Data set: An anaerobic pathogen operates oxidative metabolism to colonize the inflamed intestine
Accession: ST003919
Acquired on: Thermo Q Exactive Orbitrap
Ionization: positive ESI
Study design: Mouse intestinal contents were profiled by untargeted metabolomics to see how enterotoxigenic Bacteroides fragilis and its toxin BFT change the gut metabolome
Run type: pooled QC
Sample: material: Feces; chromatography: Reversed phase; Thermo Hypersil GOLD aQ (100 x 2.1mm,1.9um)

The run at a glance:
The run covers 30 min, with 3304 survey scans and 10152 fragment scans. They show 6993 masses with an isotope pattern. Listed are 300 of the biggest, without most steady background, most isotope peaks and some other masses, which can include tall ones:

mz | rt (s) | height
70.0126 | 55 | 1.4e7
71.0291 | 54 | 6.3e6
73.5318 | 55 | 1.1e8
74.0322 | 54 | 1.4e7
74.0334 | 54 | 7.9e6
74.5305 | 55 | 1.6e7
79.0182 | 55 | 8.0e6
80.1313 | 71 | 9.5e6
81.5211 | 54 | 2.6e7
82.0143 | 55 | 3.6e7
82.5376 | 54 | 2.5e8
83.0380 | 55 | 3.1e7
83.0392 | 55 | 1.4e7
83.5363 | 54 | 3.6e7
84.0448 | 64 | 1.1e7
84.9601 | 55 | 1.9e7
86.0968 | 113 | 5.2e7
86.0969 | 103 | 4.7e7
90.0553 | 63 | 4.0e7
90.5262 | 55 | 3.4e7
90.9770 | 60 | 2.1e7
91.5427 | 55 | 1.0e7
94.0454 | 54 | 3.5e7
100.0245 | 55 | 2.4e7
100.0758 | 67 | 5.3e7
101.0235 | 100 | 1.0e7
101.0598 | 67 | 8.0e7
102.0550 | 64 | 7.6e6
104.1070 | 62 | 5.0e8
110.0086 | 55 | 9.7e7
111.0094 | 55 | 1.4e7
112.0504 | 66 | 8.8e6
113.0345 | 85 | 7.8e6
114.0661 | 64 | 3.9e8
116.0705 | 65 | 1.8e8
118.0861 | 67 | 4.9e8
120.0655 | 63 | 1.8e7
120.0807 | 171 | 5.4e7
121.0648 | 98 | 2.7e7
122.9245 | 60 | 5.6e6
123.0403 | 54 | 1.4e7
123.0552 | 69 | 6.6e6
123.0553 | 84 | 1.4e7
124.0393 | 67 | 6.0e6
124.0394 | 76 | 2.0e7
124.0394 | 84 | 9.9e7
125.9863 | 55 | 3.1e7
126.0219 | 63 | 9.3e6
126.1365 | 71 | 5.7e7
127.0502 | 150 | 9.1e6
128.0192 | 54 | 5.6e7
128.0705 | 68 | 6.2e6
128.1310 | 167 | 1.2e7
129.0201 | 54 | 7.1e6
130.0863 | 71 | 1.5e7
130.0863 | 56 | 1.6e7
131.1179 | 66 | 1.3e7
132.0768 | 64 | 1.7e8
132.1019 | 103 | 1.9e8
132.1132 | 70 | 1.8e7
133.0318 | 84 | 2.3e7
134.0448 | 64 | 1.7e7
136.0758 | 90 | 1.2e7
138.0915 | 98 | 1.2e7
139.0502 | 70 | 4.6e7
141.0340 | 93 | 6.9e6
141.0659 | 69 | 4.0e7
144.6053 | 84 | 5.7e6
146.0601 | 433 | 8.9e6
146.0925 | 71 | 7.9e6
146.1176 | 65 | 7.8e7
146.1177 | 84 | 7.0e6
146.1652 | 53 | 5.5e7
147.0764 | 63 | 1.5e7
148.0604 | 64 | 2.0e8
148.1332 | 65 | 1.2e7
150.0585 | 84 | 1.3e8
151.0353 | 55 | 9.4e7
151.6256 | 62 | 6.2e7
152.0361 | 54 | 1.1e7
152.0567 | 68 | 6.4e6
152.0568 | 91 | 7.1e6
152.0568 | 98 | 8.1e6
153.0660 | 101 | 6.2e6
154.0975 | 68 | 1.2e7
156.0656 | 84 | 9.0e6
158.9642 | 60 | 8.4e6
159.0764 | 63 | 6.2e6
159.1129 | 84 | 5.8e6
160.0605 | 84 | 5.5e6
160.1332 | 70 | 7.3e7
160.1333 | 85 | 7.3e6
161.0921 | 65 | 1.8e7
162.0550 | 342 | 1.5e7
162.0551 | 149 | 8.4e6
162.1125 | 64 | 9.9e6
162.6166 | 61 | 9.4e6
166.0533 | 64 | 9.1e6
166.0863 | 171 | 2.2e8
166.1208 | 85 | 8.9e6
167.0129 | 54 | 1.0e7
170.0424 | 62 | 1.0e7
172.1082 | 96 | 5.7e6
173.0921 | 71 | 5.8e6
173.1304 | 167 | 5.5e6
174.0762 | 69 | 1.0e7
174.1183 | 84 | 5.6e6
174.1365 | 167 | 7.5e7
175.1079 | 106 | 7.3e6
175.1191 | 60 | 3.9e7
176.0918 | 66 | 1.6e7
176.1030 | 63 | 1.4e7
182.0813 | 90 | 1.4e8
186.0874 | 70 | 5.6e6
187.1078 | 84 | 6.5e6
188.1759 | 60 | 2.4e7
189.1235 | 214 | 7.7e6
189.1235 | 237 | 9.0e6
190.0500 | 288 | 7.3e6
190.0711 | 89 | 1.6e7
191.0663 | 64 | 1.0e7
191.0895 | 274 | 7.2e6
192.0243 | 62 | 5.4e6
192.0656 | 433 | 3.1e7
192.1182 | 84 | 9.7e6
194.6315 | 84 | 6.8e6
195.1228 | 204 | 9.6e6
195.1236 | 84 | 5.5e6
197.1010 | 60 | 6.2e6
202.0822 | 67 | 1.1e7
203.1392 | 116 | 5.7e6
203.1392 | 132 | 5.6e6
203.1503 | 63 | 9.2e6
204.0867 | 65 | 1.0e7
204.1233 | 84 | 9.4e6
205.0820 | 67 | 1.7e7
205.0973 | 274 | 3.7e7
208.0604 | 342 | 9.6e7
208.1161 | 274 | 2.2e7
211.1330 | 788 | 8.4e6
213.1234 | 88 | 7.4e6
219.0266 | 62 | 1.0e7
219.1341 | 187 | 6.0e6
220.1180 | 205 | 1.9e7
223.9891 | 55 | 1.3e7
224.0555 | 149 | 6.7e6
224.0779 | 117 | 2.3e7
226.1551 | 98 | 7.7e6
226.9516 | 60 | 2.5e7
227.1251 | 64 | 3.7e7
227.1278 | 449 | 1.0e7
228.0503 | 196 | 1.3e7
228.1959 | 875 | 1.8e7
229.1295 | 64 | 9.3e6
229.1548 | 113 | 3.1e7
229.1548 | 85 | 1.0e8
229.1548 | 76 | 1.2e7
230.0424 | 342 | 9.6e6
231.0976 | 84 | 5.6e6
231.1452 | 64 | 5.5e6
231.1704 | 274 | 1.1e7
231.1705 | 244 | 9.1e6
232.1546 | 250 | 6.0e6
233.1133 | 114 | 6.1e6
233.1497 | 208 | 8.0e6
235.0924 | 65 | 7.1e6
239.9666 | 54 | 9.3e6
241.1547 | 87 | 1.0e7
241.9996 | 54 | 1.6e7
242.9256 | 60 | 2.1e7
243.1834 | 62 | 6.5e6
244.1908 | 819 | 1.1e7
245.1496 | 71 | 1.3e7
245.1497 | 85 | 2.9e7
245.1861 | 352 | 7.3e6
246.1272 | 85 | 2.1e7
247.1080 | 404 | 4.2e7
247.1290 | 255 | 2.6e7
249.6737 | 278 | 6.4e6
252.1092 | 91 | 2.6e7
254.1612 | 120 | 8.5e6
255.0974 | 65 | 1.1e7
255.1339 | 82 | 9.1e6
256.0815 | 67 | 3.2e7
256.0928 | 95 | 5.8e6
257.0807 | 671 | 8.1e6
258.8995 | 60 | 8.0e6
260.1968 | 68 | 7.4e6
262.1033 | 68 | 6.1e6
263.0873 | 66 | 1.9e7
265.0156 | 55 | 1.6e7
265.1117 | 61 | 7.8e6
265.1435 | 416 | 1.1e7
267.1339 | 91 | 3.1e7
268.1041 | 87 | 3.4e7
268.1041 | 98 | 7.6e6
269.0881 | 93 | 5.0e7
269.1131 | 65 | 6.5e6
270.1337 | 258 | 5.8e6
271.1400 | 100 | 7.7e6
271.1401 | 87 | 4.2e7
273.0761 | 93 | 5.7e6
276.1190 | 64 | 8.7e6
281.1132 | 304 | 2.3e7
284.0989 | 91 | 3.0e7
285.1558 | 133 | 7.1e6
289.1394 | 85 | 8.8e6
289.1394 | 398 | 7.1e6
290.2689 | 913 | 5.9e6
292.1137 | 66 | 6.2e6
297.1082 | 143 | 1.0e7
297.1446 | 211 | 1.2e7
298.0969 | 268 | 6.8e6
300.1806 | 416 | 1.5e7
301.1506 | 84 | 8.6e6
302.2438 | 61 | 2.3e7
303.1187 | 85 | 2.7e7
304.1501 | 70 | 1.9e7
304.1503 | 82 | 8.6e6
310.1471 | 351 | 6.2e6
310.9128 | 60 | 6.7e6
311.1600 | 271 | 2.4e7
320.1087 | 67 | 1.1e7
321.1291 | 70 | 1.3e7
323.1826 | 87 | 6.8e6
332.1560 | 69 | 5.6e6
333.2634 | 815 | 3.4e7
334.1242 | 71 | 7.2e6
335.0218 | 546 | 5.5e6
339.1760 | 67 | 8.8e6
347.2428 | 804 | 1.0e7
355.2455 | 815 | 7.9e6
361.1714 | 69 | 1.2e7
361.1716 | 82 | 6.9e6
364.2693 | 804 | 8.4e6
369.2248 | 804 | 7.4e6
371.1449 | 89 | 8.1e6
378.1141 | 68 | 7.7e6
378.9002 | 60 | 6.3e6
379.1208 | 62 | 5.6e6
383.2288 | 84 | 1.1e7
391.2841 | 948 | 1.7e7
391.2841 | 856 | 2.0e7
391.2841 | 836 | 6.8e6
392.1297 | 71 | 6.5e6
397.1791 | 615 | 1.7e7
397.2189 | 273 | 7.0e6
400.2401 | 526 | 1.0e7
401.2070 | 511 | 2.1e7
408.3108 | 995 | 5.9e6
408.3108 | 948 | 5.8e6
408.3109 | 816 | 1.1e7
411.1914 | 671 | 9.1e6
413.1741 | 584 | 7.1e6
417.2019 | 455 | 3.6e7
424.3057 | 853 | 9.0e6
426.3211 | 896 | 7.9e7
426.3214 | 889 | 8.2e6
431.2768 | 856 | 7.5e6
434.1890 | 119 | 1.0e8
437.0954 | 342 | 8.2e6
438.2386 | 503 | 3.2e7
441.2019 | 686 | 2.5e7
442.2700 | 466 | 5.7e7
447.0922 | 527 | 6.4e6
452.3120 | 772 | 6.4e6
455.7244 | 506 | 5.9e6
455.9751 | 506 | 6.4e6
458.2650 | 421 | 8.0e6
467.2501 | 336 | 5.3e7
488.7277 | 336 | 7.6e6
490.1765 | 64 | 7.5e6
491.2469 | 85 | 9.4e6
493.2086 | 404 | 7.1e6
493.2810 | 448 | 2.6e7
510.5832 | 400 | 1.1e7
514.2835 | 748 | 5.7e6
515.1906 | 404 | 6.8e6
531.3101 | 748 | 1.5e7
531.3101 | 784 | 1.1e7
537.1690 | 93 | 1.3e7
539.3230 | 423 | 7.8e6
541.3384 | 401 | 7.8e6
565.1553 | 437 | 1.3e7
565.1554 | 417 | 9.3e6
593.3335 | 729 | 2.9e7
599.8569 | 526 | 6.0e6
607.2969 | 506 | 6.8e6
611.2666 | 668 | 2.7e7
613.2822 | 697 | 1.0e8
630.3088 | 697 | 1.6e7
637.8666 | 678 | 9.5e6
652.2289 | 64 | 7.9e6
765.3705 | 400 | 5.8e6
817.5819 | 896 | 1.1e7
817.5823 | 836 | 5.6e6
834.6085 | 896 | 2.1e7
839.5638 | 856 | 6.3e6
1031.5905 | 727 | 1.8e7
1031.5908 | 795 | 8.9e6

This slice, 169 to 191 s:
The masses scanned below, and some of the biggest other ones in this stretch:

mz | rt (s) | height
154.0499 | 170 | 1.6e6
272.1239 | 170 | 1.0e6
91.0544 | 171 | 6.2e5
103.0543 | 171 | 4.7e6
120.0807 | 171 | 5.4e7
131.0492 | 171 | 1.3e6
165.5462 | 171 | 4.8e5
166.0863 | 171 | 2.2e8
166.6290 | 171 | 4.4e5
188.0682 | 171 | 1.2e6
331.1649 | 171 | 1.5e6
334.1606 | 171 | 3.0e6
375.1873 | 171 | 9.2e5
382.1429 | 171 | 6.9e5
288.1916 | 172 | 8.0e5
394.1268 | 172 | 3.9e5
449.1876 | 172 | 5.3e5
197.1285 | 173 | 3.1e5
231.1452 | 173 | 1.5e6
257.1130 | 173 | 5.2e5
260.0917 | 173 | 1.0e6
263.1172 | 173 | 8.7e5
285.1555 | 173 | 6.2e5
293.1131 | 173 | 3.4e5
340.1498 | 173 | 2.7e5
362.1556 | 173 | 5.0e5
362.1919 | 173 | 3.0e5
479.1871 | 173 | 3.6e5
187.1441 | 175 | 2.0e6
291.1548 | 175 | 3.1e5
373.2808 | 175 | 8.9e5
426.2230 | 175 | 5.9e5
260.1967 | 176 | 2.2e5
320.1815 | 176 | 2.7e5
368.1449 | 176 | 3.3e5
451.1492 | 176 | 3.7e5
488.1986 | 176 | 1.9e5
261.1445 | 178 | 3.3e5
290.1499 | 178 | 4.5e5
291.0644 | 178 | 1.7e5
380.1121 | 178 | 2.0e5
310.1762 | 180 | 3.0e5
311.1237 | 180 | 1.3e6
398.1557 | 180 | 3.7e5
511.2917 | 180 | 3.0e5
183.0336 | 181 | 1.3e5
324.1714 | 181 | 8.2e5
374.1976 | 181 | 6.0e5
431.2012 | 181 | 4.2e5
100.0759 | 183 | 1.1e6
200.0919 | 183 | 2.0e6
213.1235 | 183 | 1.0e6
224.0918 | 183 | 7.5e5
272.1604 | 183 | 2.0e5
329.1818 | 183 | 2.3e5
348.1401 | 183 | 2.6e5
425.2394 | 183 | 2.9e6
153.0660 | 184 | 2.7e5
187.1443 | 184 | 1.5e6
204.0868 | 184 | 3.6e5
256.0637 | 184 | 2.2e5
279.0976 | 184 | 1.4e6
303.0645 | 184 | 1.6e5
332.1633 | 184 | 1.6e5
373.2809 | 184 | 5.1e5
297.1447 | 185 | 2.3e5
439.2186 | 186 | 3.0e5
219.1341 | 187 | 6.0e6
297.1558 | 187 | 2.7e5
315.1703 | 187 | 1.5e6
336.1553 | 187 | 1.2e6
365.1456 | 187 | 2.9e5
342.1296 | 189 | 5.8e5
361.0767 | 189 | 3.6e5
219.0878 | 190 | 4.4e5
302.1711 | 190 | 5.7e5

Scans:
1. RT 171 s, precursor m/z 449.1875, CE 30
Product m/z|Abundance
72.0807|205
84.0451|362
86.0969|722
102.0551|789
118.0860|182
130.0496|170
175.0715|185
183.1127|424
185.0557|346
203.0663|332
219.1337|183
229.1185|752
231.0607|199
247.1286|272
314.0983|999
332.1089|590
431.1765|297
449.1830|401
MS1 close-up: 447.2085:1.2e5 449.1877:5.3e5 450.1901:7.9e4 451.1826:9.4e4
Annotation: Likely formula C17H28N4O10 ([M+H]+, ion C17H29N4O10+). Estimated probability 0.98.
Peaks:
- 72.0807: C4H10N+
- 84.0451: C4H6NO+
- 86.0969: C5H12N+
- 102.0551: C4H8NO2+
- 118.0860: C5H12NO2+
- 130.0496: C5H8NO3+
- 175.0715: C6H11N2O4+
- 183.1127: C9H15N2O2+
- 185.0557: C7H9N2O4+
- 203.0663: C7H11N2O5+
- 219.1337: C9H19N2O4+
- 229.1185: C10H17N2O4+
- 231.0607: C8H11N2O6+
- 247.1286: C10H19N2O5+
- 314.0983: C12H16N3O7+
- 332.1089: C12H18N3O8+
- 431.1765: C17H27N4O9+ (loss of H2O)
- 449.1830: C17H29N4O10+ precursor

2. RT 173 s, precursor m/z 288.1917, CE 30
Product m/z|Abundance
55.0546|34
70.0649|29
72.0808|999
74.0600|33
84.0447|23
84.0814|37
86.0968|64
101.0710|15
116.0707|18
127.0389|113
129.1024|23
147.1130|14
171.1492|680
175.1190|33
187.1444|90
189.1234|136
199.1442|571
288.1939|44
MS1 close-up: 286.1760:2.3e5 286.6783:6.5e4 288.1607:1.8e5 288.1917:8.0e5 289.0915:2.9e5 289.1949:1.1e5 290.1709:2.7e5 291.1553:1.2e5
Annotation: Likely formula C13H25N3O4 ([M+H]+, ion C13H26N3O4+). Estimated probability 0.98.
Structure candidates for C13H25N3O4 [M+H]+, most likely first:
- Val-Val-Ala, CC(NC(=O)C(NC(=O)C(N)C(C)C)C(C)C)C(=O)O, p=27%
- Val-Ala-Val, CC(NC(=O)C(N)C(C)C)C(=O)NC(C(=O)O)C(C)C, p=7%
- not listed, p=66%
Peaks:
- 72.0808: C4H10N+
- 86.0968: C5H12N+
- 127.0389: C6H7O3+
- 171.1492: C9H19N2O+
- 187.1444: C9H19N2O2+
- 189.1234: C8H17N2O3+ (loss of C5H9NO)
- 199.1442: C10H19N2O2+ (loss of C3H7NO2)
- 288.1939: C13H26N3O4+ precursor

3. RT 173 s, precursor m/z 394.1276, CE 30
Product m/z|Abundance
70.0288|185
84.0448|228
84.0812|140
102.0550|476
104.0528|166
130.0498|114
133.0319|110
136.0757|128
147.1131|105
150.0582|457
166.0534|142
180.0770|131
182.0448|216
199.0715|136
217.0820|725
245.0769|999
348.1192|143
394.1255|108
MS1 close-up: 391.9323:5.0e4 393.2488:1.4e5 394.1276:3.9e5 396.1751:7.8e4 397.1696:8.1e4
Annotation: Tentatively Asp-Glu-Met, CSCCC(NC(=O)C(CCC(=O)O)NC(=O)C(N)CC(=O)O)C(=O)O or a related isomer (C14H23N3O8S, [M+H]+). Estimated probability 0.51.
Structure candidates for C14H23N3O8S [M+H]+, most likely first:
- Asp-Glu-Met, CSCCC(NC(=O)C(CCC(=O)O)NC(=O)C(N)CC(=O)O)C(=O)O, p=13%
- not listed, p=87%
Peaks:
- 70.0288: C3H4NO+
- 84.0448: C4H6NO+
- 84.0812: C5H10N+
- 102.0550: C4H8NO2+
- 104.0528: C4H10NS+
- 130.0498: C5H8NO3+
- 133.0319: C5H9O2S+
- 136.0757: C8H10NO+
- 147.1131: C6H15N2O2+
- 150.0582: C5H12NO2S+
- 166.0534: C5H12NO3S+
- 180.0770: C8H10N3O2+
- 182.0448: C8H8NO4+
- 199.0715: C8H11N2O4+
- 217.0820: C8H13N2O5+
- 245.0769: C9H13N2O6+
- 394.1255: C14H24N3O8S+ precursor

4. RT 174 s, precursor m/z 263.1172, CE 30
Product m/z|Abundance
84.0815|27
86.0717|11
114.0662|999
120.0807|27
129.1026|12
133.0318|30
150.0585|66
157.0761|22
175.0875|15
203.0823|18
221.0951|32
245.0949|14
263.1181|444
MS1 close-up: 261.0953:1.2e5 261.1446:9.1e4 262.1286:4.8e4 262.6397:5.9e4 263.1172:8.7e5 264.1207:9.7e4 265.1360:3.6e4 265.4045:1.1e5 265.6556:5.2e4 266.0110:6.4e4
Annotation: Tentatively CSCCC(NC(=O)CN(C)C(=N)N)C(=O)O or a related isomer (C9H18N4O3S, [M+H]+). Estimated probability 0.66.
Peaks:
- 114.0662: C4H8N3O+
- 150.0585: C5H12NO2S+
- 263.1181: C9H19N4O3S+ precursor

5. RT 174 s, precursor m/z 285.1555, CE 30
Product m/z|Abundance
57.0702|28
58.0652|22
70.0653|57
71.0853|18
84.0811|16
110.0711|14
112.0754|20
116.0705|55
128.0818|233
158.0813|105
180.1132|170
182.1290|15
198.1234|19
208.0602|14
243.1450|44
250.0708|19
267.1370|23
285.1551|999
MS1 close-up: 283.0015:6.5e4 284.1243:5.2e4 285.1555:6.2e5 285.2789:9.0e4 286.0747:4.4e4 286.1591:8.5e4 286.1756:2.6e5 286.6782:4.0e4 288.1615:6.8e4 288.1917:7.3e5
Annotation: Likely formula C12H20N4O4 ([M+H]+, ion C12H21N4O4+). Estimated probability 0.81. Likely class: Carboxylic acids and derivatives.
Peaks:
- 57.0702: C4H9+
- 58.0652: C3H8N+
- 70.0653: C4H8N+
- 71.0853: C5H11+
- 84.0811: C5H10N+
- 110.0711: C5H8N3+
- 112.0754: C6H10NO+
- 116.0705: C5H10NO2+
- 128.0818: C5H10N3O+
- 158.0813: C7H12NO3+
- 180.1132: C9H14N3O+
- 182.1290: C9H16N3O+
- 198.1234: C9H16N3O2+ (loss of C3H5NO2)
- 243.1450: C10H19N4O3+ (loss of C2H2O)
- 285.1551: C12H21N4O4+ precursor

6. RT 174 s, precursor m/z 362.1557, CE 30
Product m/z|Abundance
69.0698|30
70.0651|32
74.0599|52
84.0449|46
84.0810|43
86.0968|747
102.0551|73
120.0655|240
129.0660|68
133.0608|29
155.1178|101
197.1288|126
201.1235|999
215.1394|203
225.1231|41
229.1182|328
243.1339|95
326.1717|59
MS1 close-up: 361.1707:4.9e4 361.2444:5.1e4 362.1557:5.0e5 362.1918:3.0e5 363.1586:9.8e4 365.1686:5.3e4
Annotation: Likely formula C14H23N3O8 ([M+H]+, ion C14H24N3O8+). Estimated probability 0.96.
Structure candidates for C14H23N3O8 [M+H]+, most likely first:
- Asp-Ile-Asp, CCC(C)C(NC(=O)C(N)CC(=O)O)C(=O)NC(CC(=O)O)C(=O)O, p=10%
- Asp-Leu-Asp, CC(C)CC(NC(=O)C(N)CC(=O)O)C(=O)NC(CC(=O)O)C(=O)O, p=8%
- CC(C)CC(NC(=O)CC(N)C(=O)O)C(=O)NC(CC(=O)O)C(=O)O (in silico), p=4%
- not listed, p=78%
Peaks:
- 74.0599: C3H8NO+
- 84.0449: C4H6NO+
- 84.0810: C5H10N+
- 86.0968: C5H12N+
- 102.0551: C4H8NO2+
- 120.0655: C4H10NO3+
- 129.0660: C5H9N2O2+
- 155.1178: C8H15N2O+
- 197.1288: C10H17N2O2+
- 201.1235: C9H17N2O3+
- 215.1394: C10H19N2O3+
- 225.1231: C11H17N2O3+
- 229.1182: C10H17N2O4+
- 243.1339: C11H19N2O4+

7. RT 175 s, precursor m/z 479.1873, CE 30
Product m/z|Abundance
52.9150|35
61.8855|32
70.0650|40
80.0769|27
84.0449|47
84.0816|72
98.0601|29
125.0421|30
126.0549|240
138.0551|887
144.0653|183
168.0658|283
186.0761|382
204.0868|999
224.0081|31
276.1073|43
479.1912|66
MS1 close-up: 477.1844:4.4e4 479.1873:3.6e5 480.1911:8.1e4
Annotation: Likely (NAG)(NAM)-None, CC(=O)NC1C(OC2C(CO)OC(O)C(NC(C)=O)C2OC(C)C(=O)O)OC(CO)C(O)C1O or a close isomer (C19H32N2O13, [M+H-H2O]+). Estimated probability 0.82. Likely class: Organooxygen compounds.
Structure candidates, most likely first:
- (NAG)(NAM)-None, CC(=O)NC1C(OC2C(CO)OC(O)C(NC(C)=O)C2OC(C)C(=O)O)OC(CO)C(O)C1O as [M+H-H2O]+, p=48%
- (NAG)(anNAM)-None, CC(=O)NC1C(OC2C3COC(O3)C(NC(C)=O)C2OC(C)C(=O)O)OC(CO)C(O)C1O as [M+H]+, p=7%
- beta-MurNAc-(1->4)-GlcpNAc, CC(=O)NC1C(O)OC(CO)C(OC2OC(CO)C(O)C(OC(C)C(=O)O)C2NC(C)=O)C1O as [M+H-H2O]+, p=7%
- CC(=O)NC1C(OC(=O)C(C)OC2C(O)C(CO)OC(O)C2NC(C)=O)OC(CO)C(O)C1O as [M+H-H2O]+, p=3%
- not listed, p=35%
Peaks:
- 84.0449: C4H6NO+
- 84.0816: C5H10N+
- 126.0549: C6H8NO2+
- 138.0551: C7H8NO2+
- 144.0653: C6H10NO3+
- 168.0658: C8H10NO3+
- 186.0761: C8H12NO4+
- 204.0868: C8H14NO5+
- 276.1073: C11H18NO7+
- 479.1912: C19H31N2O12+ precursor

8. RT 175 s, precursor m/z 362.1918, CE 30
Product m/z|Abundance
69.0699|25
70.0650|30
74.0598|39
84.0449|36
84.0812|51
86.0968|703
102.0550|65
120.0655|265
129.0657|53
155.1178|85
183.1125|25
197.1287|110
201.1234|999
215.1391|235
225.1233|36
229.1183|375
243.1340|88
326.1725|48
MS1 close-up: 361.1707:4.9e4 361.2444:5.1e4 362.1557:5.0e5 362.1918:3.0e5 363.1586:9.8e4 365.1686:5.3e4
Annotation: Ion formula probably C15H28N3O7+. The call may need more than this one scan. Estimated probability 0.63. The spectrum may be mixed.
Peaks:
- 84.0812: C5H10N+
- 86.0968: C5H12N+
- 102.0550: C4H8NO2+
- 120.0655: C4H10NO3+
- 129.0657: C5H9N2O2+
- 155.1178: C8H15N2O+
- 197.1287: C10H17N2O2+
- 201.1234: C9H17N2O3+
- 215.1391: C10H19N2O3+
- 229.1183: C10H17N2O4+
- 243.1340: C11H19N2O4+

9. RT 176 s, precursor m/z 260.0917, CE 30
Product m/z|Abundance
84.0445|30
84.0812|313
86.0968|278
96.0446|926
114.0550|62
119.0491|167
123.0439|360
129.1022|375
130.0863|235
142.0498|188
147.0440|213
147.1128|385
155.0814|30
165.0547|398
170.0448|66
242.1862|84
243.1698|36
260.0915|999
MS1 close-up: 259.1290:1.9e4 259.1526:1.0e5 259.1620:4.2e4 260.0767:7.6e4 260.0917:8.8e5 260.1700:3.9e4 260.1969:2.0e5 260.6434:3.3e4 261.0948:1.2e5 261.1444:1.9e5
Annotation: Likely formula C14H14NO4 ([M]+, ion C14H14NO4+). Estimated probability 0.79.
Structure candidates for C14H14NO4 [M]+, most likely first:
- O=C(O)C(Cc1ccc(O)cc1)[n+]1cccc(O)c1 (in silico), p=21%
- not listed, p=79%
Peaks:
- 96.0446: C5H6NO+
- 114.0550: C5H8NO2+
- 119.0491: C8H7O+
- 123.0439: C7H7O2+
- 142.0498: C6H8NO3+
- 147.0440: C9H7O2+
- 165.0547: C9H9O3+ (loss of C5H5NO)
- 170.0448: C7H8NO4+ (loss of C7H6)
- 260.0915: C14H14NO4+ precursor

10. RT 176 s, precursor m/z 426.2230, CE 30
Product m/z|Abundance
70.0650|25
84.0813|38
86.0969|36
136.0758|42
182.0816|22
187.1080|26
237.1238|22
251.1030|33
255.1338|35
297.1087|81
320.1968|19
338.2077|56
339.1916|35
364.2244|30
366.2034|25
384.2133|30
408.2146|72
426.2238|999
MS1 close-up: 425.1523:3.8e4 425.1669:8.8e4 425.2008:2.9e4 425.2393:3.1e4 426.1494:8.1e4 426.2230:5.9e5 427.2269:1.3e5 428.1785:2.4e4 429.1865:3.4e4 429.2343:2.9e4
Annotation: Likely formula C20H31N3O7 ([M+H]+, ion C20H32N3O7+). Estimated probability 0.75.
Peaks:
- 70.0650: C4H8N+
- 84.0813: C5H10N+
- 86.0969: C5H12N+
- 136.0758: C8H10NO+
- 182.0816: C9H12NO3+
- 187.1080: C8H15N2O3+
- 237.1238: C12H17N2O3+
- 251.1030: C12H15N2O4+
- 255.1338: C12H19N2O4+
- 297.1087: C13H17N2O6+
- 320.1968: C17H26N3O3+
- 338.2077: C17H28N3O4+ (loss of C3H4O3)
- 339.1916: C17H27N2O5+ (loss of C3H5NO2)
- 364.2244: C19H30N3O4+ (loss of CH2O3)
- 366.2034: C18H28N3O5+ (loss of C2H4O2)
- 384.2133: C18H30N3O6+ (loss of C2H2O)
- 426.2238: C20H32N3O7+ precursor

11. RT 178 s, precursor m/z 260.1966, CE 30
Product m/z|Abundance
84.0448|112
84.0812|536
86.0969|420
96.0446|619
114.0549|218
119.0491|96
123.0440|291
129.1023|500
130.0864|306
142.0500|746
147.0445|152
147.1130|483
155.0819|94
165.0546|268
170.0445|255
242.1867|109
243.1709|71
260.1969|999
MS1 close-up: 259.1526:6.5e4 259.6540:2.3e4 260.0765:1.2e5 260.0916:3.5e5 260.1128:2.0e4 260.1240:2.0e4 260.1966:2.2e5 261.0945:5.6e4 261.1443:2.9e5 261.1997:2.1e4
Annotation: Likely formula C12H25N3O3 ([M+H]+, ion C12H26N3O3+). Estimated probability 0.82. Likely class: Carboxylic acids and derivatives. The spectrum may be mixed.
Peaks:
- 84.0448: C4H6NO+
- 84.0812: C5H10N+
- 86.0969: C5H12N+
- 96.0446: C5H6NO+
- 114.0549: C5H8NO2+
- 119.0491: C8H7O+
- 123.0440: C7H7O2+
- 129.1023: C6H13N2O+
- 130.0864: C6H12NO2+
- 142.0500: C6H8NO3+
- 147.1130: C6H15N2O2+
- 242.1867: C12H24N3O2+ (loss of H2O)
- 243.1709: C12H23N2O3+ (loss of NH3)
- 260.1969: C12H26N3O3+ precursor

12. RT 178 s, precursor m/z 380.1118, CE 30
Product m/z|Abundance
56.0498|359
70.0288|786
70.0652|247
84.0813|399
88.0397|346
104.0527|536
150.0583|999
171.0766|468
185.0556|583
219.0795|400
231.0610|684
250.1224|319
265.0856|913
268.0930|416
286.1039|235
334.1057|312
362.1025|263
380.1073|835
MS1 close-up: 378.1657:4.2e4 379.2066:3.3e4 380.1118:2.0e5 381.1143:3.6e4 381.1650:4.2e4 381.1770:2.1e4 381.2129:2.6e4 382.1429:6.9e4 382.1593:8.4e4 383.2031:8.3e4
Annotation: Losses from the precursor: H2O to 362.1025, CH2O2 to 334.1057. Tentative formulas, best first: C13H22N3O8S+, score 0.51. If right, neutral C13H21N3O8S, [M+H]+. Under C13H22N3O8S+: assigned ions: 362.1025 C13H20N3O7S+, 286.1039 C11H16N3O6+, 268.0930 C11H14N3O5+, 265.0856 C9H17N2O5S+, 250.1224 C9H20N3O3S+, 231.0610 C8H11N2O6+, 219.0795 C8H15N2O3S+, 185.0556 C7H9N2O4+, 171.0766 C7H11N2O3+, 150.0583 C5H12NO2S+, 104.0527 C4H10NS+, 88.0397 C3H6NO2+, 84.0813 C5H10N+, 70.0652 C4H8N+, 70.0288 C3H4NO+, 56.0498 C3H6N+.

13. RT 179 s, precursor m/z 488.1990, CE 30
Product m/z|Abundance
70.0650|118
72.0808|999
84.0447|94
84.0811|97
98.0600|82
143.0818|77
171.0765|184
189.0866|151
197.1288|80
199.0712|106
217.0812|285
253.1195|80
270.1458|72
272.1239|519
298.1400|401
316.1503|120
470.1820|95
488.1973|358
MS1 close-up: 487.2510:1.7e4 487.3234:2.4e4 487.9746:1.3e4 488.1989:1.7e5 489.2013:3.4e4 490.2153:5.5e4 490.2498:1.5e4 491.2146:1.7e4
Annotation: Low-mass fragments fit 171.0765 C7H11N2O3+, 143.0818 C6H11N2O2+, 98.0600 C5H8NO+, 84.0811 C5H10N+, 84.0447 C4H6NO+, 72.0808 C4H10N+, 70.0650 C4H8N+. Tentative formulas, best first: C19H30N5O10+, score 0.35.

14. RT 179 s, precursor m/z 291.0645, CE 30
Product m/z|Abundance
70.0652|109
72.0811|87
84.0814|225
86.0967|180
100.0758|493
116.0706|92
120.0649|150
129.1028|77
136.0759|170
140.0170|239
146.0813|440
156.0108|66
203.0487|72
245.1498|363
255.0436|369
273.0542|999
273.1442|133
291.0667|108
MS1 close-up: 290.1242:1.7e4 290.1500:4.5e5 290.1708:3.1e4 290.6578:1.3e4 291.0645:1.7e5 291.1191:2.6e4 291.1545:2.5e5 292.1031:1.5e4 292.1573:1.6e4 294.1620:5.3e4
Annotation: Ion formula probably C10H15N2O6S+. Estimated probability 0.58. The spectrum may be mixed.
Peaks:
- 70.0652: C4H8N+
- 72.0811: C4H10N+
- 84.0814: C5H10N+
- 86.0967: C5H12N+
- 100.0758: C5H10NO+
- 116.0706: C5H10NO2+
- 120.0649: C4H10NO3+
- 129.1028: C6H13N2O+
- 136.0759: C8H10NO+
- 140.0170: C6H6NOS+
- 146.0813: C6H12NO3+
- 156.0108: C6H6NO2S+
- 203.0487: C7H11N2O3S+ (loss of C3H4O3)
- 255.0436: C10H11N2O4S+ (loss of 2 H2O)
- 273.0542: C10H13N2O5S+ (loss of H2O)
- 291.0667: C10H15N2O6S+ precursor

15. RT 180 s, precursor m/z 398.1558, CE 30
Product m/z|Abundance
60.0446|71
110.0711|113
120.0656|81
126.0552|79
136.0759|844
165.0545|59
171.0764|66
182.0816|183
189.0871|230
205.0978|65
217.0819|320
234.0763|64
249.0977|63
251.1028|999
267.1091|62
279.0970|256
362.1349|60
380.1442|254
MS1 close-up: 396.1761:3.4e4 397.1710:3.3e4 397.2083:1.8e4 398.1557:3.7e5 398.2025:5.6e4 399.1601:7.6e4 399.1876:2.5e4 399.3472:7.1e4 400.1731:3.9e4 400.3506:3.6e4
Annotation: Tentatively Asp-Tyr-Thr, CC(O)C(NC(=O)C(Cc1ccc(O)cc1)NC(=O)C(N)CC(=O)O)C(=O)O or a related isomer (C17H23N3O8, [M+H]+). Estimated probability 0.52. Likely class: Polypeptides.
Peaks:
- 60.0446: C2H6NO+
- 110.0711: C5H8N3+
- 120.0656: C4H10NO3+
- 126.0552: C6H8NO2+
- 136.0759: C8H10NO+
- 165.0545: C9H9O3+
- 171.0764: C7H11N2O3+
- 182.0816: C9H12NO3+
- 189.0871: C7H13N2O4+
- 205.0978: C11H13N2O2+
- 217.0819: C8H13N2O5+
- 234.0763: C12H12NO4+
- 249.0977: C10H17O7+
- 251.1028: C12H15N2O4+
- 279.0970: C13H15N2O5+
- 362.1349: C17H20N3O6+ (loss of 2 H2O)

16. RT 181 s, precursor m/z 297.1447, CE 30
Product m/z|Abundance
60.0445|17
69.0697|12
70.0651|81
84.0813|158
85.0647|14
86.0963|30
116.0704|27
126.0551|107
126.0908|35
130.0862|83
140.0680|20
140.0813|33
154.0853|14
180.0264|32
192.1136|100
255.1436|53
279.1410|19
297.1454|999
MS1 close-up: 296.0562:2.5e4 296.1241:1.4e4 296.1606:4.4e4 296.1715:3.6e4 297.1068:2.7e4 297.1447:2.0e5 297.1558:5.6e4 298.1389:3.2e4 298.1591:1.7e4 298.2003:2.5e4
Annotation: Likely formula C14H20N2O5 ([M+H]+, ion C14H21N2O5+). A better scan would help confirm this. Estimated probability 0.90.
Structure candidates, most likely first:
- CC(=O)NC(CCCCn1cc(O)c(=O)cc1C)C(=O)O as [M+H]+ (in silico), p=5%
- CC(=O)NC(CCCCn1ccc(=O)c(O)c1C)C(=O)O as [M+H]+ (in silico), p=4%
- CC(=O)NC(CCCC[n+]1cc(O)cc(CO)c1)C(=O)O as [M]+, p=4%
- not listed, p=87%
Peaks:
- 60.0445: C2H6NO+
- 69.0697: C5H9+
- 70.0651: C4H8N+
- 84.0813: C5H10N+
- 85.0647: C5H9O+
- 86.0963: C5H12N+
- 116.0704: C5H10NO2+
- 126.0551: C6H8NO2+
- 126.0908: C7H12NO+
- 130.0862: C6H12NO2+
- 297.1454: C14H21N2O5+ precursor

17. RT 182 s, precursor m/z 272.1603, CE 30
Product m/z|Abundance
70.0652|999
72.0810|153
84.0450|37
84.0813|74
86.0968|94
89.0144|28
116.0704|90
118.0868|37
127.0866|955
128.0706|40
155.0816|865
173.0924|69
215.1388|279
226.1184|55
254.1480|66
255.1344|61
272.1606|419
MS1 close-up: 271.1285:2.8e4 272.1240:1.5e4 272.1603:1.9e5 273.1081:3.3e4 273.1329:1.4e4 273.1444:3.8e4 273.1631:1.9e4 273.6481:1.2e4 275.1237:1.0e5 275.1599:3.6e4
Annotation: Tentatively Gly-Pro-Val, CC(C)C(NC(=O)C1CCCN1C(=O)CN)C(=O)O or a related isomer (C12H21N3O4, [M+H]+). Estimated probability 0.68. Likely class: Polypeptides.
Peaks:
- 70.0652: C4H8N+
- 72.0810: C4H10N+
- 84.0813: C5H10N+
- 86.0968: C5H12N+
- 116.0704: C5H10NO2+
- 127.0866: C6H11N2O+
- 155.0816: C7H11N2O2+
- 173.0924: C7H13N2O3+ (loss of C5H9NO)
- 215.1388: C10H19N2O3+ (loss of C2H3NO)
- 226.1184: C10H16N3O3+ (loss of C2H6O)
- 255.1344: C12H19N2O4+ (loss of NH3)
- 272.1606: C12H22N3O4+ precursor

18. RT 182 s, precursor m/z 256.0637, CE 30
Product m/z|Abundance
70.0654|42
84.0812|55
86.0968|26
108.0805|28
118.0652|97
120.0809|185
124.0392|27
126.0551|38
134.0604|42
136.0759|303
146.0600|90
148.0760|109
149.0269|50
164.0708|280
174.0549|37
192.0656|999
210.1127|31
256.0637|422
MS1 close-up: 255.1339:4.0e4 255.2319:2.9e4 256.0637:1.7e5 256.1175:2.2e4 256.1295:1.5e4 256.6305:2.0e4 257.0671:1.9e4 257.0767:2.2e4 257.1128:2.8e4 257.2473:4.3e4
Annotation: Ion formula probably C11H14NO4S+. The call may need more than this one scan. Estimated probability 0.65.
Peaks:
- 70.0654: C4H8N+
- 84.0812: C5H10N+
- 118.0652: C8H8N+
- 120.0809: C8H10N+
- 134.0604: C8H8NO+
- 136.0759: C8H10NO+
- 146.0600: C9H8NO+
- 148.0760: C9H10NO+
- 149.0269: C5H9O3S+
- 164.0708: C9H10NO2+ (loss of C2H4O2S)
- 192.0656: C10H10NO3+ (loss of CH4OS)
- 256.0637: C11H14NO4S+ precursor

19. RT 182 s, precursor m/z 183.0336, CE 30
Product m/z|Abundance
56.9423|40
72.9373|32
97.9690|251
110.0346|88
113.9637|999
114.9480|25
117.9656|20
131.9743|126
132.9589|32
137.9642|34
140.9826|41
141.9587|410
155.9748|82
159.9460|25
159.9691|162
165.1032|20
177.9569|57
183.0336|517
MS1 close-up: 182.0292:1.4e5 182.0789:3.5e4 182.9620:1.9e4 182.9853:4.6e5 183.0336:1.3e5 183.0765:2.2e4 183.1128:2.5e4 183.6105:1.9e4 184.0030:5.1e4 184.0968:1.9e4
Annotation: Likely iron adduct ion: FeC7H13NO+. Estimated probability 0.76. The spectrum may be mixed.

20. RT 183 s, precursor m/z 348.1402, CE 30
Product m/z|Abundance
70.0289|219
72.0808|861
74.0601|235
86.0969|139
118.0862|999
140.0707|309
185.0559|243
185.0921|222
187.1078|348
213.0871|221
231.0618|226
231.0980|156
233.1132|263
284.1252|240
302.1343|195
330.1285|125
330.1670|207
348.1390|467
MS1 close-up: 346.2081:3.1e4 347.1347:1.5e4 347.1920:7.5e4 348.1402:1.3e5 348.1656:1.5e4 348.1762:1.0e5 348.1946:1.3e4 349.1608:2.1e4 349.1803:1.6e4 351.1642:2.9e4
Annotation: Tentatively Asp-Asp-Val, CC(C)C(NC(=O)C(CC(=O)O)NC(=O)C(N)CC(=O)O)C(=O)O or a related isomer (C13H21N3O8, [M+H]+). Estimated probability 0.51. The spectrum may be mixed.
Structure candidates for C13H21N3O8 [M+H]+, most likely first:
- Asp-Asp-Val, CC(C)C(NC(=O)C(CC(=O)O)NC(=O)C(N)CC(=O)O)C(=O)O, p=26%
- not listed, p=74%
Peaks:
- 70.0289: C3H4NO+
- 72.0808: C4H10N+
- 74.0601: C3H8NO+
- 86.0969: C5H12N+
- 118.0862: C5H12NO2+
- 140.0707: C7H10NO2+
- 185.0559: C7H9N2O4+
- 185.0921: C8H13N2O3+
- 187.1078: C8H15N2O3+
- 213.0871: C9H13N2O4+
- 231.0618: C8H11N2O6+
- 231.0980: C9H15N2O5+
- 233.1132: C9H17N2O5+
- 284.1252: C12H18N3O5+ (loss of CH2O2 + H2O)
- 302.1343: C12H20N3O6+ (loss of CH2O2)
- 348.1390: C13H22N3O8+ precursor

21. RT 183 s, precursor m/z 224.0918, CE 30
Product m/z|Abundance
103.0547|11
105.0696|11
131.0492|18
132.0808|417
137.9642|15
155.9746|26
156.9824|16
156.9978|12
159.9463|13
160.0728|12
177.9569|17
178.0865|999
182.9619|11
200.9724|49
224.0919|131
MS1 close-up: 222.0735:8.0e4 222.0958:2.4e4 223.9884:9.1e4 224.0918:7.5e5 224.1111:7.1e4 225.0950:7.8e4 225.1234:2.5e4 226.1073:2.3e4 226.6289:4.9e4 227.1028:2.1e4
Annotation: [M+H]+ of C11H13NO4; best candidate, uncertain: 2-(carboxymethylamino)-3-phenylpropanoic acid, O=C(O)CNC(Cc1ccccc1)C(=O)O. Estimated probability 0.52. Likely class: Carboxylic acids and derivatives.
Structure candidates for C11H13NO4 [M+H]+, most likely first:
- 2-(carboxymethylamino)-3-phenylpropanoic acid, O=C(O)CNC(Cc1ccccc1)C(=O)O, p=52%
- not listed, p=48%
Peaks:
- 132.0808: C9H10N+ (loss of C2H4O4)
- 178.0865: C10H12NO2+ (loss of CH2O2)
- 224.0919: C11H14NO4+ precursor

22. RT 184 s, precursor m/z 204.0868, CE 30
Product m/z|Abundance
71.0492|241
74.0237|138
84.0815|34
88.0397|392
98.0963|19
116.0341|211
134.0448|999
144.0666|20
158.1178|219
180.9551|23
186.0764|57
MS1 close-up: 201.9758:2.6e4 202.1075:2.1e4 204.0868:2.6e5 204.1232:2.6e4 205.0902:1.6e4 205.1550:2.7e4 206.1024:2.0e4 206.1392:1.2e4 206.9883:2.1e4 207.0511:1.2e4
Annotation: [M+H]+ of C8H13NO5, probably 2-(butanoylamino)butanedioic acid, CCCC(=O)NC(CC(=O)O)C(=O)O. Estimated probability 0.75.
Structure candidates for C8H13NO5 [M+H]+, most likely first:
- 2-(butanoylamino)butanedioic acid, CCCC(=O)NC(CC(=O)O)C(=O)O, p=75%
- not listed, p=25%
Peaks:
- 71.0492: C4H7O+ (*C(=O)CCC)
- 74.0237: C2H4NO2+
- 88.0397: C3H6NO2+
- 116.0341: C4H6NO3+ (loss of C4H8O2)
- 134.0448: C4H8NO4+ (*NC(CC(=O)O)C(=O)O)
- 186.0764: C8H12NO4+ (loss of H2O)

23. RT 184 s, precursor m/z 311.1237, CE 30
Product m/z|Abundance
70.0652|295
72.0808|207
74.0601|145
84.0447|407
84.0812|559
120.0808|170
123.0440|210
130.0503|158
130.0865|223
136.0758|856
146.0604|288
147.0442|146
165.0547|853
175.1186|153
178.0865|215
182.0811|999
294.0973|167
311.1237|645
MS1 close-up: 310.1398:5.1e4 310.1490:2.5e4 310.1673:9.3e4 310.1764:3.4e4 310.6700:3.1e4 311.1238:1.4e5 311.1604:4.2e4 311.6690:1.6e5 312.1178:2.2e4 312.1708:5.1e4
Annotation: Likely Glutamyltyrosine, NC(CCC(=O)NC(Cc1ccc(O)cc1)C(=O)O)C(=O)O or a close isomer (C14H18N2O6, [M+H]+). Estimated probability 0.87. Likely class: Carboxylic acids and derivatives. The spectrum may be mixed.
Structure candidates for C14H18N2O6 [M+H]+, most likely first:
- Glutamyltyrosine, NC(CCC(=O)NC(Cc1ccc(O)cc1)C(=O)O)C(=O)O, p=42%
- alpha-Glutamyl-Tyrosine, NC(CCC(=O)O)C(=O)NC(Cc1ccc(O)cc1)C(=O)O, p=6%
- not listed, p=52%
Peaks:
- 70.0652: C4H8N+
- 72.0808: C4H10N+
- 74.0601: C3H8NO+
- 84.0447: C4H6NO+
- 84.0812: C5H10N+
- 120.0808: C8H10N+
- 123.0440: C7H7O2+
- 130.0503: C5H8NO3+
- 130.0865: C6H12NO2+
- 136.0758: C8H10NO+
- 146.0604: C9H8NO+
- 147.0442: C9H7O2+
- 165.0547: C9H9O3+
- 178.0865: C10H12NO2+
- 182.0811: C9H12NO3+
- 294.0973: C14H16NO6+ (loss of NH3)
- 311.1237: C14H19N2O6+ precursor

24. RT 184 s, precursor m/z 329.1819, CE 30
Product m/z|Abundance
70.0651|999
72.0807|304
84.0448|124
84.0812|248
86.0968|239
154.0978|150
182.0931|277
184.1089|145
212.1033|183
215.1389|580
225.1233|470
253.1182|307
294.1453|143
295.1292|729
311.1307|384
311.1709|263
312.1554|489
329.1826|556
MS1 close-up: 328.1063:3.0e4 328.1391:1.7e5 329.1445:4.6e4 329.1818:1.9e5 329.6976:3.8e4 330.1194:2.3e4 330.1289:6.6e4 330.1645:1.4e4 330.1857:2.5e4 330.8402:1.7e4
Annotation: Tentatively Asn-Pro-Val, CC(C)C(NC(=O)C1CCCN1C(=O)C(N)CC(N)=O)C(=O)O or a related isomer (C14H24N4O5, [M+H]+). Estimated probability 0.69.
Peaks:
- 70.0651: C4H8N+
- 72.0807: C4H10N+
- 84.0448: C4H6NO+
- 84.0812: C5H10N+
- 86.0968: C5H12N+
- 154.0978: C7H12N3O+
- 182.0931: C8H12N3O2+
- 184.1089: C8H14N3O2+
- 212.1033: C9H14N3O3+
- 215.1389: C10H19N2O3+
- 225.1233: C11H17N2O3+
- 253.1182: C12H17N2O4+ (loss of C2H8N2O)
- 294.1453: C14H20N3O4+ (loss of H2O + NH3)
- 311.1709: C14H23N4O4+ (loss of H2O)
- 312.1554: C14H22N3O5+ (loss of NH3)
- 329.1826: C14H25N4O5+ precursor

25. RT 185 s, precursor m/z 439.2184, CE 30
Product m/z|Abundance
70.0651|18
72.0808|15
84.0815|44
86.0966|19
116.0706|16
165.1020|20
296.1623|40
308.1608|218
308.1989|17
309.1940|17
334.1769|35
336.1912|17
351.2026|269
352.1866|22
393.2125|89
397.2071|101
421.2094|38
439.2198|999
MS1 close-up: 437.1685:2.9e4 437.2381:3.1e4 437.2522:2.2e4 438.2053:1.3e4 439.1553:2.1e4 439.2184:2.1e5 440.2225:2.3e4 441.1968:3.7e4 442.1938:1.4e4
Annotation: Likely formula C20H30N4O7 ([M+H]+, ion C20H31N4O7+). Estimated probability 0.74.
Peaks:
- 70.0651: C4H8N+
- 72.0808: C4H10N+
- 84.0815: C5H10N+
- 86.0966: C5H12N+
- 116.0706: C5H10NO2+
- 165.1020: C9H13N2O+
- 296.1623: C16H24O5+•
- 308.1608: C15H22N3O4+
- 334.1769: C17H24N3O4+
- 336.1912: C17H26N3O4+
- 351.2026: C17H27N4O4+ (loss of C3H4O3)
- 352.1866: C17H26N3O5+ (loss of C3H5NO2)
- 393.2125: C19H29N4O5+ (loss of CH2O2)
- 421.2094: C20H29N4O6+ (loss of H2O)
- 439.2198: C20H31N4O7+ precursor

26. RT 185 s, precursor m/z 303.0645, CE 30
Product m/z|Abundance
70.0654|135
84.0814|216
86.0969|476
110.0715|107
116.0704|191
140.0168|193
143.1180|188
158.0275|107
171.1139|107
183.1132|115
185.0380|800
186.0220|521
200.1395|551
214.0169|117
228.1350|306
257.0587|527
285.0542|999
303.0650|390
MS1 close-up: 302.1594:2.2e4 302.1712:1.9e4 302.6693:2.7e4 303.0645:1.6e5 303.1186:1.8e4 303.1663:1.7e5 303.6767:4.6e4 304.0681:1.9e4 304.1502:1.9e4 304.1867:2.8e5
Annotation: Likely formula C11H14N2O6S ([M+H]+, ion C11H15N2O6S+). Estimated probability 0.78. The spectrum may be mixed.
Peaks:
- 70.0654: C4H8N+
- 84.0814: C5H10N+
- 86.0969: C5H12N+
- 116.0704: C5H10NO2+
- 140.0168: C6H6NOS+
- 158.0275: C6H8NO2S+
- 171.1139: C8H15N2O2+
- 183.1132: C9H15N2O2+
- 185.0380: C7H9N2O2S+
- 186.0220: C7H8NO3S+
- 214.0169: C8H8NO4S+ (loss of C3H7NO2)
- 257.0587: C10H13N2O4S+ (loss of CH2O2)
- 285.0542: C11H13N2O5S+ (loss of H2O)
- 303.0650: C11H15N2O6S+ precursor

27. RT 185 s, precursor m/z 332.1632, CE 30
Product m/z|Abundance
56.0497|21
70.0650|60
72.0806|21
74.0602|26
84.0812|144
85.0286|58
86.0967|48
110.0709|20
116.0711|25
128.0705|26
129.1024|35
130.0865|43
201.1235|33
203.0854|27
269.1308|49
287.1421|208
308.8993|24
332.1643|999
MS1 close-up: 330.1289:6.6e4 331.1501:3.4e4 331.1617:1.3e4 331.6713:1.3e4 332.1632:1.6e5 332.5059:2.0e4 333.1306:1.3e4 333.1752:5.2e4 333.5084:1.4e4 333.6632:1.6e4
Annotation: Ion formula probably C14H26N3O4S+. Estimated probability 0.55.
Peaks:
- 56.0497: C3H6N+
- 70.0650: C4H8N+
- 72.0806: C4H10N+
- 74.0602: C3H8NO+
- 84.0812: C5H10N+
- 85.0286: C4H5O2+
- 86.0967: C5H12N+
- 110.0709: C5H8N3+
- 116.0711: C5H10NO2+
- 128.0705: C6H10NO2+
- 129.1024: C6H13N2O+
- 130.0865: C6H12NO2+
- 201.1235: C9H17N2O3+
- 203.0854: C8H15N2O2S+
- 287.1421: C13H23N2O3S+ (loss of CH3NO)
- 332.1643: C14H26N3O4S+ precursor

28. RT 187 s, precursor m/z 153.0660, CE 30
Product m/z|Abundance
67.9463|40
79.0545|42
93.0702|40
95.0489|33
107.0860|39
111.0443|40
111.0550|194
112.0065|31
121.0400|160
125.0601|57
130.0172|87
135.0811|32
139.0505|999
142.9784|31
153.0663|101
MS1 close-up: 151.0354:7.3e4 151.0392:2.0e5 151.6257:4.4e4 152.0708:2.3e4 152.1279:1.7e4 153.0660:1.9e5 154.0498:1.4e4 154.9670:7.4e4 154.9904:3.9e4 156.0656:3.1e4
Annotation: [M+H]+ of C7H8N2O2; best candidate, uncertain: methyl 5-aminopyridine-2-carboxylate, COC(=O)c1ccc(N)cn1. Estimated probability 0.54. Likely class: Pyridines and derivatives.
Structure candidates for C7H8N2O2 [M+H]+, most likely first:
- methyl 5-aminopyridine-2-carboxylate, COC(=O)c1ccc(N)cn1, p=54%
- not listed, p=46%
Peaks:
- 79.0545: C6H7+ (loss of CH2N2O2)
- 111.0550: C5H7N2O+ (loss of C2H2O)
- 121.0400: C6H5N2O+ (loss of CH4O)
- 139.0505: C6H7N2O2+ (loss of CH2)
- 153.0663: C7H9N2O2+ precursor

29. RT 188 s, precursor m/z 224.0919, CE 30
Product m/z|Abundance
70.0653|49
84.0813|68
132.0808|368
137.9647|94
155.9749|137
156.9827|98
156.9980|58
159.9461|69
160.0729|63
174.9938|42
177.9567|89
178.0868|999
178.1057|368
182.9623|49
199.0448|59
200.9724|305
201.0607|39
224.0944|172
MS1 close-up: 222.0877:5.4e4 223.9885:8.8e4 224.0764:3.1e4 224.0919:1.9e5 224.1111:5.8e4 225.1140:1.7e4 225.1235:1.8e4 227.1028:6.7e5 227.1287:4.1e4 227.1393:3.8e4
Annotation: Ion formula probably C11H14NO4+. The call may need more than this one scan. Estimated probability 0.84.
Peaks:
- 70.0653: C4H8N+
- 84.0813: C5H10N+
- 132.0808: C9H10N+ (loss of C2H4O4)
- 178.0868: C10H12NO2+ (loss of CH2O2)
- 224.0944: C11H14NO4+ precursor

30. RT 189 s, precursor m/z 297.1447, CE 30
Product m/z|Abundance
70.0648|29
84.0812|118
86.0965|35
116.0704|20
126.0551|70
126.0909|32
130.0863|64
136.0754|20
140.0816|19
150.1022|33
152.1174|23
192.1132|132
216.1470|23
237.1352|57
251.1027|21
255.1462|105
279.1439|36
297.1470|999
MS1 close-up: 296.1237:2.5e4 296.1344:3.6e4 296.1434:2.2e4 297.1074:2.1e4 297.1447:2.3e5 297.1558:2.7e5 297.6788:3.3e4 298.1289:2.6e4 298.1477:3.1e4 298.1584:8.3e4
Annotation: Low-mass fragments fit 150.1022 C8H12N3+, 140.0816 C6H10N3O+, 136.0754 C8H10NO+, 130.0863 C6H12NO2+, 126.0551 C6H8NO2+, 116.0704 C5H10NO2+, 86.0965 C5H12N+, 84.0812 C5H10N+, 70.0648 C4H8N+. Often a marker: 136.0754 (tyrosine immonium), 86.0965 (leucine or isoleucine immonium), 84.0812 (lysine or pipecolate immonium); isomers are possible. The spectrum may be mixed.

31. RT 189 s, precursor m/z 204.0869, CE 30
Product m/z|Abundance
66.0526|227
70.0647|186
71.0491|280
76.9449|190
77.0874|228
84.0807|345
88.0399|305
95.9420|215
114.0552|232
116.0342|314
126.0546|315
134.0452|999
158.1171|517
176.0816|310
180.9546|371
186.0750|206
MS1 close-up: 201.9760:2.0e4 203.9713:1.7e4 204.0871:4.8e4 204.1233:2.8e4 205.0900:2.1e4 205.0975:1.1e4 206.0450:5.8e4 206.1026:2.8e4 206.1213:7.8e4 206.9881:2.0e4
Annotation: Low-mass fragments fit 126.0546 C6H8NO2+, 116.0342 C4H6NO3+, 114.0552 C5H8NO2+, 88.0399 C3H6NO2+, 84.0807 C5H10N+, 71.0491 C4H7O+, 70.0647 C4H8N+. Often a marker: 84.0807 (lysine or pipecolate immonium), 70.0647 (proline immonium); isomers are possible.

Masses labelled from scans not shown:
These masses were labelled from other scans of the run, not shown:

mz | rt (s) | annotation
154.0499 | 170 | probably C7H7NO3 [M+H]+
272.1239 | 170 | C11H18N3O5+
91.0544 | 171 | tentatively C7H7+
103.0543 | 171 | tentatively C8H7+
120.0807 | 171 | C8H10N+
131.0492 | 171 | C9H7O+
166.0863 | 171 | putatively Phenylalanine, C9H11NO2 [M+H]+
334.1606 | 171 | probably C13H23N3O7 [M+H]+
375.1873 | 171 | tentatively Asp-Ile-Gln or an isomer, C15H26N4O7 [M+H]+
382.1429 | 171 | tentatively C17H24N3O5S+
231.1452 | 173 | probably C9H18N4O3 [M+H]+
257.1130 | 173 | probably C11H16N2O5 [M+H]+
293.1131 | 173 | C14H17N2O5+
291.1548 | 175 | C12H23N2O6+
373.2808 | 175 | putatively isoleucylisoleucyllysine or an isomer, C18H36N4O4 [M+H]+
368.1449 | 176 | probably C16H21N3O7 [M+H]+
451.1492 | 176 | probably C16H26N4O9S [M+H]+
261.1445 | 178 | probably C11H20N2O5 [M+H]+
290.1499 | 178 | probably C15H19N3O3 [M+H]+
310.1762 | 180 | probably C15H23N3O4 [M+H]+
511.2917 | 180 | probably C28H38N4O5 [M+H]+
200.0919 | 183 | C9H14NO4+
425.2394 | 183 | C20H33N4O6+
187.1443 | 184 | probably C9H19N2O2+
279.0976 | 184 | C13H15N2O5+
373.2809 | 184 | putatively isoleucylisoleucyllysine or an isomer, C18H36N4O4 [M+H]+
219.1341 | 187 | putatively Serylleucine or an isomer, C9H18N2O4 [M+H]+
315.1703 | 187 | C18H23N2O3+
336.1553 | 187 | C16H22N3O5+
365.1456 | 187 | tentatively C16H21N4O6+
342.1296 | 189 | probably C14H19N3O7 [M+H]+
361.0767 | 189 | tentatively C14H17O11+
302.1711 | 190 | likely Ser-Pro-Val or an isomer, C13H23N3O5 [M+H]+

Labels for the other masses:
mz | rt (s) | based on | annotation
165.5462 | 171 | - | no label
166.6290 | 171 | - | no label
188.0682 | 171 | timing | probably [M+Na]+ of the molecule that gives 166.0863 (putatively Phenylalanine)
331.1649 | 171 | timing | probably [2M+H]+ of the molecule that gives 166.0863 (putatively Phenylalanine)
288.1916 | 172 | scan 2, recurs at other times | probably C13H25N3O4 [M+H]+ (perhaps background, or a peak's tail)
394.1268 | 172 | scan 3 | tentatively Asp-Glu-Met or an isomer, C14H23N3O8S [M+H]+
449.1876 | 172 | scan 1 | probably C17H28N4O10 [M+H]+
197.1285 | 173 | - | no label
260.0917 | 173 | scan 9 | probably C14H14NO4 [M]+
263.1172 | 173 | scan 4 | tentatively CSCCC(NC(=O)CN(C)C(=N)N)C(=O)O or an isomer, C9H18N4O3S [M+H]+
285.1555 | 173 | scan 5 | probably C12H20N4O4 [M+H]+
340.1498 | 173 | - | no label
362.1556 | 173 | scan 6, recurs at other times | probably C14H23N3O8 [M+H]+ (perhaps background, or a peak's tail)
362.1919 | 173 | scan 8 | tentatively C15H28N3O7+ (the spectrum may be mixed)
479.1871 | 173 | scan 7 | likely (NAG)(NAM)-None or an isomer, C19H32N2O13 [M+H-H2O]+
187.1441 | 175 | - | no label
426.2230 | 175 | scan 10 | probably C20H31N3O7 [M+H]+
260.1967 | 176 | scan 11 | probably C12H25N3O3 [M+H]+ (the spectrum may be mixed)
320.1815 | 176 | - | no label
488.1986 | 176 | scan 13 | no label
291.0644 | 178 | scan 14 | tentatively C10H15N2O6S+ (the spectrum may be mixed)
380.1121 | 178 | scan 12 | no label
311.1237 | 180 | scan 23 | likely Glutamyltyrosine or an isomer, C14H18N2O6 [M+H]+ (the spectrum may be mixed)
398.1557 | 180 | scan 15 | tentatively Asp-Tyr-Thr or an isomer, C17H23N3O8 [M+H]+
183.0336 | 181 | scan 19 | probably an iron adduct ion
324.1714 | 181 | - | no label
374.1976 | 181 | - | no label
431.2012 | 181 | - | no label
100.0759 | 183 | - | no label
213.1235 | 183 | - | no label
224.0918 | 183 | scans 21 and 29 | tentatively 2-(carboxymethylamino)-3-phenylpropanoic acid, C11H13NO4 [M+H]+
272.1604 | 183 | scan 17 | tentatively Gly-Pro-Val or an isomer, C12H21N3O4 [M+H]+
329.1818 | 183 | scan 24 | tentatively Asn-Pro-Val or an isomer, C14H24N4O5 [M+H]+
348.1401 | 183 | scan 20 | tentatively Asp-Asp-Val or an isomer, C13H21N3O8 [M+H]+ (the spectrum may be mixed)
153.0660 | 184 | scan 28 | tentatively methyl 5-aminopyridine-2-carboxylate, C7H8N2O2 [M+H]+
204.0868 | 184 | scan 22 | likely 2-(butanoylamino)butanedioic acid, C8H13NO5 [M+H]+
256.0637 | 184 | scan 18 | tentatively C11H14NO4S+
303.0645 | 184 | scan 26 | probably C11H14N2O6S [M+H]+ (the spectrum may be mixed)
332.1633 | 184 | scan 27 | tentatively C14H26N3O4S+
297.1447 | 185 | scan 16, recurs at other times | probably C14H20N2O5 [M+H]+ (perhaps background, or a peak's tail)
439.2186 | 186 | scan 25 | probably C20H30N4O7 [M+H]+
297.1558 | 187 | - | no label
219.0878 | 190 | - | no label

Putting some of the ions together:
- At 171 s, 3 masses probably come from one molecule, putatively Phenylalanine (C9H11NO2): 166.0863 [M+H]+, 188.0682 [M+Na]+ and 331.1649 [2M+H]+.